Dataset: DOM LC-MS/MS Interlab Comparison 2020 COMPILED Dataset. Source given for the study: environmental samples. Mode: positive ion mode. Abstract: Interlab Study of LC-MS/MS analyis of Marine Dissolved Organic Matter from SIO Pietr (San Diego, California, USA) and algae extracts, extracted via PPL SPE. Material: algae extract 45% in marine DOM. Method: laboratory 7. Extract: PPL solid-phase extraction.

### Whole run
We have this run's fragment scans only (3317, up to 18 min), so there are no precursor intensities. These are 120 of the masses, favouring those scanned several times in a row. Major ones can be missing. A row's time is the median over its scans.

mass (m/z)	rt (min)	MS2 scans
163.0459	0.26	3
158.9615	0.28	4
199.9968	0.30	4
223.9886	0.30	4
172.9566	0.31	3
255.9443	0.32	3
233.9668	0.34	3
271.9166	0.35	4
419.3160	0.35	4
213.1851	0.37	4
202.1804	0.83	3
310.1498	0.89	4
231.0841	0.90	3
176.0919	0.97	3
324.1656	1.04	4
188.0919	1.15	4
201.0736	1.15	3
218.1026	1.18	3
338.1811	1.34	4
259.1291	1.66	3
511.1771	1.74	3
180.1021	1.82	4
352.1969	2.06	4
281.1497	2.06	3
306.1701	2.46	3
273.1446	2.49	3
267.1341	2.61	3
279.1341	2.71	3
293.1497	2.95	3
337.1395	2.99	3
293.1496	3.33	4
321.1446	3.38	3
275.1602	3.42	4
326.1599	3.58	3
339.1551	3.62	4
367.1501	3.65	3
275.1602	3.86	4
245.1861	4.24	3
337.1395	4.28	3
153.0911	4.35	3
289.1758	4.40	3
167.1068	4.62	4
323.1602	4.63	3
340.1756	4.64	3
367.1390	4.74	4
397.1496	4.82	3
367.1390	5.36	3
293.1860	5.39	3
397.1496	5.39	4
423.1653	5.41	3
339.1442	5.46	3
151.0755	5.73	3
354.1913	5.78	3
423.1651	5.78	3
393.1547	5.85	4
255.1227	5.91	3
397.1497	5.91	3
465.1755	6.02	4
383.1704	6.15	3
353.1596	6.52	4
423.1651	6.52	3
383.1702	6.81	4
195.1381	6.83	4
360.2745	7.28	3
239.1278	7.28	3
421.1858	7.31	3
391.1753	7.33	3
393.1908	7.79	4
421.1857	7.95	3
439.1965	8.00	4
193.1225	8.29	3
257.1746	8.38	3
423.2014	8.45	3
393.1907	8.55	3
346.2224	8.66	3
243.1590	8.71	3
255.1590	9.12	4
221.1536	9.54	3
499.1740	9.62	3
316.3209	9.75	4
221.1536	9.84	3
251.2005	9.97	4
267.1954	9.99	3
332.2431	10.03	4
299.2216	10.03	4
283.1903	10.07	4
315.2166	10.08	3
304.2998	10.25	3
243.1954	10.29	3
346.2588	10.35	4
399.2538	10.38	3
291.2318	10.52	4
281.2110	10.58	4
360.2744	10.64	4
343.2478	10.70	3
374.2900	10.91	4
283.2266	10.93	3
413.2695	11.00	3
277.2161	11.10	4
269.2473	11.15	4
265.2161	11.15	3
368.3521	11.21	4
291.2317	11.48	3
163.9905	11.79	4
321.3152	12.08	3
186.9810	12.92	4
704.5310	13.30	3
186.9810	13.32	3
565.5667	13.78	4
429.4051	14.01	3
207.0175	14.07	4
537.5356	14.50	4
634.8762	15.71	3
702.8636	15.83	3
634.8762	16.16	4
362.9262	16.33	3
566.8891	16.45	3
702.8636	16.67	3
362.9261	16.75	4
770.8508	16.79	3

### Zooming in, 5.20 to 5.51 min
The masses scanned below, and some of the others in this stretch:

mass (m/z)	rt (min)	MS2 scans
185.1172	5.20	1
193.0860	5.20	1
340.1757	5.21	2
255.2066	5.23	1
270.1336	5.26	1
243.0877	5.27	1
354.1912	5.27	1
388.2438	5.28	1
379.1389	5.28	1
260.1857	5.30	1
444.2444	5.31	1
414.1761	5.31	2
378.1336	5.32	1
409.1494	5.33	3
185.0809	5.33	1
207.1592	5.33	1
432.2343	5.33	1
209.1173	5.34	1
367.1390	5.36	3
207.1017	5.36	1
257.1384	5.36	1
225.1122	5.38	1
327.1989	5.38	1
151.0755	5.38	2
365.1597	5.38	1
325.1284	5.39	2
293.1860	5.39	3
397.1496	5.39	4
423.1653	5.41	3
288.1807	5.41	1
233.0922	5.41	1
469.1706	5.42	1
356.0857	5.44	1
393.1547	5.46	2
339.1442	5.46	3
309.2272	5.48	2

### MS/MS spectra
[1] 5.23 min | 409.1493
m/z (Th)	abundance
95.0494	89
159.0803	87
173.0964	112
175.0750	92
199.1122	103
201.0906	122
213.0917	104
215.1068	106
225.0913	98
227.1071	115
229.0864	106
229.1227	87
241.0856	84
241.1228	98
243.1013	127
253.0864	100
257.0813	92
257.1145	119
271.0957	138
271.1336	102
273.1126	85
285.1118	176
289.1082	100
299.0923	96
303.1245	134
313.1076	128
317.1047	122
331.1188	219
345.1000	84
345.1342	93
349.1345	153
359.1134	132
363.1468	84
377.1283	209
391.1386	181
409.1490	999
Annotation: Ion C20H25O9+, likely [M+H]+ of C20H24O9; structure open.
Peak formulas, by exact mass:
  95.0494: C6H7O+
  159.0803: C11H11O+
  173.0964: C12H13O+
  175.0750: C11H11O2+
  199.1122: C14H15O+
  201.0906: C13H13O2+
  213.0917: C14H13O2+
  215.1068: C14H15O2+
  225.0913: C15H13O2+
  227.1071: C15H15O2+
  229.0864: C14H13O3+
  229.1227: C15H17O2+
  241.0856: C15H13O3+
  241.1228: C16H17O2+
  243.1013: C15H15O3+
  257.0813: C15H13O4+
  271.1336: C17H19O3+
  273.1126: C16H17O4+
  289.1082: C16H17O5+
  299.0923: C17H15O5+
  303.1245: C17H19O5+
  313.1076: C18H17O5+
  331.1188: C18H19O6+
  345.1342: C19H21O6+
  359.1134: C19H19O7+
  409.1490: C20H25O9+ precursor

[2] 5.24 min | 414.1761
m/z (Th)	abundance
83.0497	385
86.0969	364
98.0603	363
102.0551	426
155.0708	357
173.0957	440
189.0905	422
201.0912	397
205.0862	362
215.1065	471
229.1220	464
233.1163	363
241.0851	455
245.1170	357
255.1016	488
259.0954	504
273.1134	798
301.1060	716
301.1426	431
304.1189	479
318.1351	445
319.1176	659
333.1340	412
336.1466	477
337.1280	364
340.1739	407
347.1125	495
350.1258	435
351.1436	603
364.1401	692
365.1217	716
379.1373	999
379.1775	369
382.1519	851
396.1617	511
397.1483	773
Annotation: Tentative composition C19H28NO9+.
Peak formulas, by exact mass:
  83.0497: C5H7O+
  155.0708: C8H11O3+
  173.0957: C12H13O+
  189.0905: C12H13O2+
  201.0912: C13H13O2+
  205.0862: C12H13O3+
  215.1065: C14H15O2+
  229.1220: C15H17O2+
  245.1170: C15H17O3+
  255.1016: C16H15O3+
  273.1134: C16H17O4+
  304.1189: C16H18NO5+
  318.1351: C17H20NO5+
  319.1176: C17H19O6+
  333.1340: C18H21O6+
  347.1125: C18H19O7+
  364.1401: C18H22NO7+
  382.1519: C18H24NO8+

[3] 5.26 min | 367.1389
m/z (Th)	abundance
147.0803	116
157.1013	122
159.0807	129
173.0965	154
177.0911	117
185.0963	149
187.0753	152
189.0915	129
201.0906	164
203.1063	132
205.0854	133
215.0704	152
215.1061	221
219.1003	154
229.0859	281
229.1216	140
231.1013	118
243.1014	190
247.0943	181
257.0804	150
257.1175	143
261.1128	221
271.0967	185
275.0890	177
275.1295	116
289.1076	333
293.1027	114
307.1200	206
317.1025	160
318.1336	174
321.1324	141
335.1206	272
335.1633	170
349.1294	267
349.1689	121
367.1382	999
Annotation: Ion C18H23O8+, likely [M+H]+ of C18H22O8; structure open.
Peak formulas, by exact mass:
  147.0803: C10H11O+
  157.1013: C12H13+
  159.0807: C11H11O+
  173.0965: C12H13O+
  177.0911: C11H13O2+
  185.0963: C13H13O+
  187.0753: C12H11O2+
  189.0915: C12H13O2+
  203.1063: C13H15O2+
  215.0704: C13H11O3+
  229.0859: C14H13O3+
  231.1013: C14H15O3+
  243.1014: C15H15O3+
  257.1175: C16H17O3+
  261.1128: C15H17O4+
  271.0967: C16H15O4+
  275.1295: C16H19O4+
  289.1076: C16H17O5+
  293.1027: C15H17O6+
  317.1025: C17H17O6+
  349.1294: C18H21O7+
  367.1382: C18H23O8+ precursor

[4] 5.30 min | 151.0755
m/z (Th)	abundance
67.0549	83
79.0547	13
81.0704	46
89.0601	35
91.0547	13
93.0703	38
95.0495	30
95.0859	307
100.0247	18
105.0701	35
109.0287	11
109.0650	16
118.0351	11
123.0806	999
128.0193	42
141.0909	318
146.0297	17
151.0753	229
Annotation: The ion is C9H11O2+.
Peak formulas, by exact mass:
  67.0549: C5H7+
  81.0704: C6H9+
  95.0859: C7H11+
  123.0806: C8H11O+
  151.0753: C9H11O2+ precursor

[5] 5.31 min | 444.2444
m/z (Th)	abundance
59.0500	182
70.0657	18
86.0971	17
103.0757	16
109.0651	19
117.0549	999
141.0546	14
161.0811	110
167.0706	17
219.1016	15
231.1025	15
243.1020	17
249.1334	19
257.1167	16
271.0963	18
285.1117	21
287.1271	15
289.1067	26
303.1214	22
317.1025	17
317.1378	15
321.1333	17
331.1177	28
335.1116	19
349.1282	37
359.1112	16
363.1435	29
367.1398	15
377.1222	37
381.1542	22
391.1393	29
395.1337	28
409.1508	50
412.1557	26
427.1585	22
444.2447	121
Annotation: Tentatively COC(=O)COCCOCCOCCOCCOCCOCCOCC(=O)OC or a related isomer (C18H34O11, [M+NH4]+). Class: Carboxylic acids and derivatives.
Peak formulas, by exact mass:
  59.0500: C3H7O+
  117.0549: C5H9O3+
  161.0811: C7H13O4+
  444.2447: C18H38NO11+ precursor
Possible structures for C18H34O11 [M+NH4]+ (probability):
  COC(=O)COCCOCCOCCOCCOCCOCCOCC(=O)OC 34%
  O=C(O)CCOCCOCCOCCOCCOCCOCCOCCC(=O)O 4%
  none of these 62%

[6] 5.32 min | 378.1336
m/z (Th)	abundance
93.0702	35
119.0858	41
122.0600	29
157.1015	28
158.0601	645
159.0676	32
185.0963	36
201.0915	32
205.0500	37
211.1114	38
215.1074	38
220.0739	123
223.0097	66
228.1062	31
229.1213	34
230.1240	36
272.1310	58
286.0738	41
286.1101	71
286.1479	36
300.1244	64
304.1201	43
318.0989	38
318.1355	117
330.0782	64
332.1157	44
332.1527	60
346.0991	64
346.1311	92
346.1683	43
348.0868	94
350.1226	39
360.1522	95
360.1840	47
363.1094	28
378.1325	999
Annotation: Ion C22H20NO5+, likely [M+H]+ of C22H19NO5; structure open. This scan alone may not settle the call.
Peak formulas, by exact mass:
  93.0702: C7H9+
  119.0858: C9H11+
  122.0600: C7H8NO+
  157.1015: C12H13+
  158.0601: C10H8NO+
  185.0963: C13H13O+
  201.0915: C13H13O2+
  205.0500: C11H9O4+
  211.1114: C15H15O+
  215.1074: C14H15O2+
  220.0739: C12H12O4+•
  348.0868: C20H14NO5+
  378.1325: C22H20NO5+ precursor

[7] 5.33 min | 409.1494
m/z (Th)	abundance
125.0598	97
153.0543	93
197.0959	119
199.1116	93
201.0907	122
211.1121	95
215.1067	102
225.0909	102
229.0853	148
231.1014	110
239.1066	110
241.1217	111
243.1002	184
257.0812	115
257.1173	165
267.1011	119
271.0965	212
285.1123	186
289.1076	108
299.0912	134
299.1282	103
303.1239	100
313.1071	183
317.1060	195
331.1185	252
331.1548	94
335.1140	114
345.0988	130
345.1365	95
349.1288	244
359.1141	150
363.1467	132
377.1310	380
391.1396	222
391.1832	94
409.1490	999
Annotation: Ion C20H25O9+, likely [M+H]+ of C20H24O9; structure open.
Peak formulas, by exact mass:
  125.0598: C7H9O2+
  153.0543: C8H9O3+
  197.0959: C14H13O+
  199.1116: C14H15O+
  201.0907: C13H13O2+
  211.1121: C15H15O+
  215.1067: C14H15O2+
  225.0909: C15H13O2+
  231.1014: C14H15O3+
  239.1066: C16H15O2+
  257.0812: C15H13O4+
  257.1173: C16H17O3+
  271.0965: C16H15O4+
  285.1123: C17H17O4+
  289.1076: C16H17O5+
  299.1282: C18H19O4+
  303.1239: C17H19O5+
  313.1071: C18H17O5+
  331.1185: C18H19O6+
  331.1548: C19H23O5+
  335.1140: C17H19O7+
  345.0988: C18H17O7+
  349.1288: C18H21O7+
  359.1141: C19H19O7+
  391.1396: C20H23O8+
  409.1490: C20H25O9+ precursor
Possible structures for C20H24O9 [M+H]+ (probability):
  COC(=O)C(C)C1OC(=O)C=C2C1C(O)C1OC(=O)C3(C)C(O)C4OC4C2(C)C13 (in silico) 13%
  none of these 87%

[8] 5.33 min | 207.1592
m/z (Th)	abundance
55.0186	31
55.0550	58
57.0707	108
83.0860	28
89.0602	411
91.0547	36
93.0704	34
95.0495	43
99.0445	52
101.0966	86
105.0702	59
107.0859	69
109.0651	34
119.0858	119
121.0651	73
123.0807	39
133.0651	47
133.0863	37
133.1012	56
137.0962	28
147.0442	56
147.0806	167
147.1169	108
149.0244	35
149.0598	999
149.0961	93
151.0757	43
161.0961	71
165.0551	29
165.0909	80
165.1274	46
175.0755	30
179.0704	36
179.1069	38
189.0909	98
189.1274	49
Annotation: The ion is C10H23O4+. This scan alone may not settle the call. Some main peaks are unassigned, so the spectrum may be mixed.

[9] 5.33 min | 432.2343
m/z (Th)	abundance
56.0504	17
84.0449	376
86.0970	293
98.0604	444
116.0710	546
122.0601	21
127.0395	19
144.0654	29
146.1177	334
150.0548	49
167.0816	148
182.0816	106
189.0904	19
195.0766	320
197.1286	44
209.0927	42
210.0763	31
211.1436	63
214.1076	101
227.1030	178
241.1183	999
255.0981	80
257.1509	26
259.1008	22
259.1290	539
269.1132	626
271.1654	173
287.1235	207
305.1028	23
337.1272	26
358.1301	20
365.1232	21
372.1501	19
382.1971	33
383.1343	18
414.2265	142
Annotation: Ion C19H34N3O8+, likely [M+H]+ of C19H33N3O8; structure open. Class: Polypeptides.
Peak formulas, by exact mass:
  84.0449: C4H6NO+
  86.0970: C5H12N+
  98.0604: C5H8NO+
  116.0710: C5H10NO2+
  146.1177: C7H16NO2+
  150.0548: C8H8NO2+
  167.0816: C8H11N2O2+
  182.0816: C9H12NO3+
  195.0766: C9H11N2O3+
  197.1286: C10H17N2O2+
  209.0927: C10H13N2O3+
  214.1076: C10H16NO4+
  227.1030: C10H15N2O4+
  241.1183: C11H17N2O4+
  255.0981: C11H15N2O5+
  259.1290: C11H19N2O5+
  269.1132: C12H17N2O5+
  271.1654: C13H23N2O4+

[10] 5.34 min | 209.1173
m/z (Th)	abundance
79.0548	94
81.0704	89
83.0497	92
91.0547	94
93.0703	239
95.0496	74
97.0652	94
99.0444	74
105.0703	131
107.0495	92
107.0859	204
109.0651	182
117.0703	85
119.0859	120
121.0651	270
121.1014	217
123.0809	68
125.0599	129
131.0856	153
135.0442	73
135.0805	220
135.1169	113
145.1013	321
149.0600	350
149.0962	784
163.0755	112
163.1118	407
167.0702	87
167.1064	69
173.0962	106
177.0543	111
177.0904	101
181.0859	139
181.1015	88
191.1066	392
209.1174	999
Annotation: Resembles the [M+H]+ spectrum of 12-hydroxyjasmonic acid (O=C(O)CC1CCC(=O)C1CC=CCCO, m/z 227.1278); the precursor differs by -H2O. Ion formula C12H17O3+. The formula is firmer than the structure.
Peak formulas, by exact mass:
  79.0548: C6H7+
  81.0704: C6H9+
  83.0497: C5H7O+
  91.0547: C7H7+
  93.0703: C7H9+
  95.0496: C6H7O+
  97.0652: C6H9O+
  105.0703: C8H9+
  107.0495: C7H7O+
  107.0859: C8H11+
  109.0651: C7H9O+
  117.0703: C9H9+
  119.0859: C9H11+
  121.0651: C8H9O+
  121.1014: C9H13+
  123.0809: C8H11O+
  125.0599: C7H9O2+
  131.0856: C10H11+
  135.0442: C8H7O2+
  135.1169: C10H15+
  145.1013: C11H13+
  149.0600: C9H9O2+
  149.0962: C10H13O+
  163.1118: C11H15O+
  167.0702: C9H11O3+
  167.1064: C10H15O2+
  173.0962: C12H13O+
  191.1066: C12H15O2+
  209.1174: C12H17O3+ precursor

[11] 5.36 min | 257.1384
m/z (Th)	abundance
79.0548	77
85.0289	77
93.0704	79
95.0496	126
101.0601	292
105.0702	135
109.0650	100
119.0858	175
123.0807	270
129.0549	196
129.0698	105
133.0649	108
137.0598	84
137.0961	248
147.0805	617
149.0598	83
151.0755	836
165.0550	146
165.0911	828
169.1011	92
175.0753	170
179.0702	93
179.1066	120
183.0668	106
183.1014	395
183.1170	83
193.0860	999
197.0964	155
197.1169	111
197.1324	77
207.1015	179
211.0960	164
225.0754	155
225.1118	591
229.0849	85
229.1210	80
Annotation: Ion C13H21O5+, likely [M+H]+ of C13H20O5; structure open.
Peak formulas, by exact mass:
  79.0548: C6H7+
  85.0289: C4H5O2+
  93.0704: C7H9+
  95.0496: C6H7O+
  101.0601: C5H9O2+
  105.0702: C8H9+
  109.0650: C7H9O+
  119.0858: C9H11+
  123.0807: C8H11O+
  129.0549: C6H9O3+
  129.0698: C10H9+
  133.0649: C9H9O+
  137.0598: C8H9O2+
  137.0961: C9H13O+
  147.0805: C10H11O+
  151.0755: C9H11O2+
  165.0911: C10H13O2+
  175.0753: C11H11O2+
  179.0702: C10H11O3+
  179.1066: C11H15O2+
  183.1014: C10H15O3+
  193.0860: C11H13O3+
  197.1169: C11H17O3+
  207.1015: C12H15O3+
  225.1118: C12H17O4+

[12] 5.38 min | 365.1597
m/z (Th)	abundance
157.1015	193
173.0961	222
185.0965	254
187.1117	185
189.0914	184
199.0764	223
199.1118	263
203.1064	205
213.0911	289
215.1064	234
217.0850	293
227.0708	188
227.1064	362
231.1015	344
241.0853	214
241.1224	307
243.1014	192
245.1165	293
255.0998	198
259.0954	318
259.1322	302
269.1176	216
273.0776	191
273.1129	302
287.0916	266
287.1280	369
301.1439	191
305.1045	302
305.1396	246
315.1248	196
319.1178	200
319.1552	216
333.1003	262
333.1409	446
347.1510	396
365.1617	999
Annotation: Ion C19H25O7+, likely [M+H]+ of C19H24O7; structure open.
Peak formulas, by exact mass:
  157.1015: C12H13+
  173.0961: C12H13O+
  185.0965: C13H13O+
  187.1117: C13H15O+
  189.0914: C12H13O2+
  199.0764: C13H11O2+
  199.1118: C14H15O+
  203.1064: C13H15O2+
  213.0911: C14H13O2+
  215.1064: C14H15O2+
  227.1064: C15H15O2+
  231.1015: C14H15O3+
  241.1224: C16H17O2+
  243.1014: C15H15O3+
  269.1176: C17H17O3+
  273.1129: C16H17O4+
  287.0916: C16H15O5+
  287.1280: C17H19O4+
  301.1439: C18H21O4+
  305.1396: C17H21O5+
  319.1178: C17H19O6+
  319.1552: C18H23O5+
  365.1617: C19H25O7+ precursor

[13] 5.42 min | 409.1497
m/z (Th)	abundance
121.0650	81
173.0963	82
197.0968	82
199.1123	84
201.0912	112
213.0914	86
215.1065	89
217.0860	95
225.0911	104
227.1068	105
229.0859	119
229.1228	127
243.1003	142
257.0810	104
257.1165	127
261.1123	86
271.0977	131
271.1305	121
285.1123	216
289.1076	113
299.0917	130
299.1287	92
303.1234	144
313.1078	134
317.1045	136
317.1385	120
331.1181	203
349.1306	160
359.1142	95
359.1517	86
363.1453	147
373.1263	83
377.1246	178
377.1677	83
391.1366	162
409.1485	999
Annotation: Ion C20H25O9+, likely [M+H]+ of C20H24O9; structure open.
Peak formulas, by exact mass:
  121.0650: C8H9O+
  173.0963: C12H13O+
  197.0968: C14H13O+
  199.1123: C14H15O+
  201.0912: C13H13O2+
  213.0914: C14H13O2+
  215.1065: C14H15O2+
  217.0860: C13H13O3+
  225.0911: C15H13O2+
  227.1068: C15H15O2+
  229.0859: C14H13O3+
  229.1228: C15H17O2+
  257.0810: C15H13O4+
  261.1123: C15H17O4+
  271.0977: C16H15O4+
  285.1123: C17H17O4+
  289.1076: C16H17O5+
  299.0917: C17H15O5+
  299.1287: C18H19O4+
  303.1234: C17H19O5+
  313.1078: C18H17O5+
  317.1385: C18H21O5+
  331.1181: C18H19O6+
  359.1142: C19H19O7+
  363.1453: C19H23O7+
  377.1246: C19H21O8+
  409.1485: C20H25O9+ precursor

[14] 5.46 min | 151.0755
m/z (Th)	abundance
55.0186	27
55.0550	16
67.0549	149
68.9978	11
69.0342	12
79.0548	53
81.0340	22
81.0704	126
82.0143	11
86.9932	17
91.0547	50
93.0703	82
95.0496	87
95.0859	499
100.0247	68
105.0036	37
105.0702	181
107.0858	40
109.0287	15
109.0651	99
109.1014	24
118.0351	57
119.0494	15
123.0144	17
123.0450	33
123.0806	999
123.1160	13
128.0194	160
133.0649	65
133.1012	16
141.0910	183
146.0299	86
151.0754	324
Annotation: The ion is C9H11O2+.
Peak formulas, by exact mass:
  67.0549: C5H7+
  79.0548: C6H7+
  81.0704: C6H9+
  91.0547: C7H7+
  93.0703: C7H9+
  95.0496: C6H7O+
  95.0859: C7H11+
  105.0702: C8H9+
  107.0858: C8H11+
  109.0651: C7H9O+
  123.0806: C8H11O+
  133.0649: C9H9O+
  151.0754: C9H11O2+ precursor

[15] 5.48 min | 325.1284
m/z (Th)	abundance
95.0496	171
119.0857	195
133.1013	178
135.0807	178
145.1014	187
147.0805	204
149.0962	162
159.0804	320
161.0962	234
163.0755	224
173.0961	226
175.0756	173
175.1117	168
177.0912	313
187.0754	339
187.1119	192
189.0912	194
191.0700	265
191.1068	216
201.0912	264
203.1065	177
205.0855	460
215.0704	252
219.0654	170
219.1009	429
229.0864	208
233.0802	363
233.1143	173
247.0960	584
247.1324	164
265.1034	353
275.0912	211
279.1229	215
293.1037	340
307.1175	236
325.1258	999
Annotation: Precursor loses CH4O to 293.1037, CH2O2 to 279.1229, C6H10O5 to 163.0755, C6H8O6 to 149.0962. Small ions: 173.0961 C12H13O+, 161.0962 C11H13O+, 159.0804 C11H11O+, 149.0962 C10H13O+, 147.0805 C10H11O+, 145.1014 C11H13+, 135.0807 C9H11O+, 133.1013 C10H13+, 119.0857 C9H11+, 95.0496 C6H7O+.

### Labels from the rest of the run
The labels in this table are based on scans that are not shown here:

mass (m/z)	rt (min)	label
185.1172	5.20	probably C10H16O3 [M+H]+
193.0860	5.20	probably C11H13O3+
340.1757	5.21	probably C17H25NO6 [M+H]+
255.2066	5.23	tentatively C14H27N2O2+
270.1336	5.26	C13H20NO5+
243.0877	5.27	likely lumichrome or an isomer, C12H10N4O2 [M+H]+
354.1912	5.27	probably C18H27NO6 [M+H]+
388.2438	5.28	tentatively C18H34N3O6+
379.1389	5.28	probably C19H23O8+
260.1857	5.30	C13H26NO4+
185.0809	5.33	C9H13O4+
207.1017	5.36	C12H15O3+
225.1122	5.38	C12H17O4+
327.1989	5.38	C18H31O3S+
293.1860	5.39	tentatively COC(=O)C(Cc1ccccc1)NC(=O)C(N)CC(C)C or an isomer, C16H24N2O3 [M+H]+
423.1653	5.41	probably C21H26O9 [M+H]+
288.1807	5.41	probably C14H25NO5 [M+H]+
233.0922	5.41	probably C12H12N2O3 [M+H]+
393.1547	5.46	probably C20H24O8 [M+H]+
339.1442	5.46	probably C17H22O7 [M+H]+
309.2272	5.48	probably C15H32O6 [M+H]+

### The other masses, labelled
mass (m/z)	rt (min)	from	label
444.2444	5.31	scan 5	tentatively COC(=O)COCCOCCOCCOCCOCCOCCOCC(=O)OC or an isomer, C18H34O11 [M+NH4]+, usually a lab contaminant
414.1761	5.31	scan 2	tentatively C19H28NO9+
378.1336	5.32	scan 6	probably C22H19NO5 [M+H]+
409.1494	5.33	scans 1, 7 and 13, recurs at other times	probably C20H24O9 [M+H]+ (perhaps background, or a peak's tail)
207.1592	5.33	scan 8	probably C10H23O4+ (the spectrum may be mixed)
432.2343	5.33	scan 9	probably C19H33N3O8 [M+H]+
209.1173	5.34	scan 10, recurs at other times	C12H17O3+ (perhaps background, or a peak's tail)
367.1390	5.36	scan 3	probably C18H22O8 [M+H]+
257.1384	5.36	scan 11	probably C13H20O5 [M+H]+
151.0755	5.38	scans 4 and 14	C9H11O2+
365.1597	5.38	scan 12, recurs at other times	probably C19H24O7 [M+H]+ (perhaps background, or a peak's tail)
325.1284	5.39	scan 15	not assigned
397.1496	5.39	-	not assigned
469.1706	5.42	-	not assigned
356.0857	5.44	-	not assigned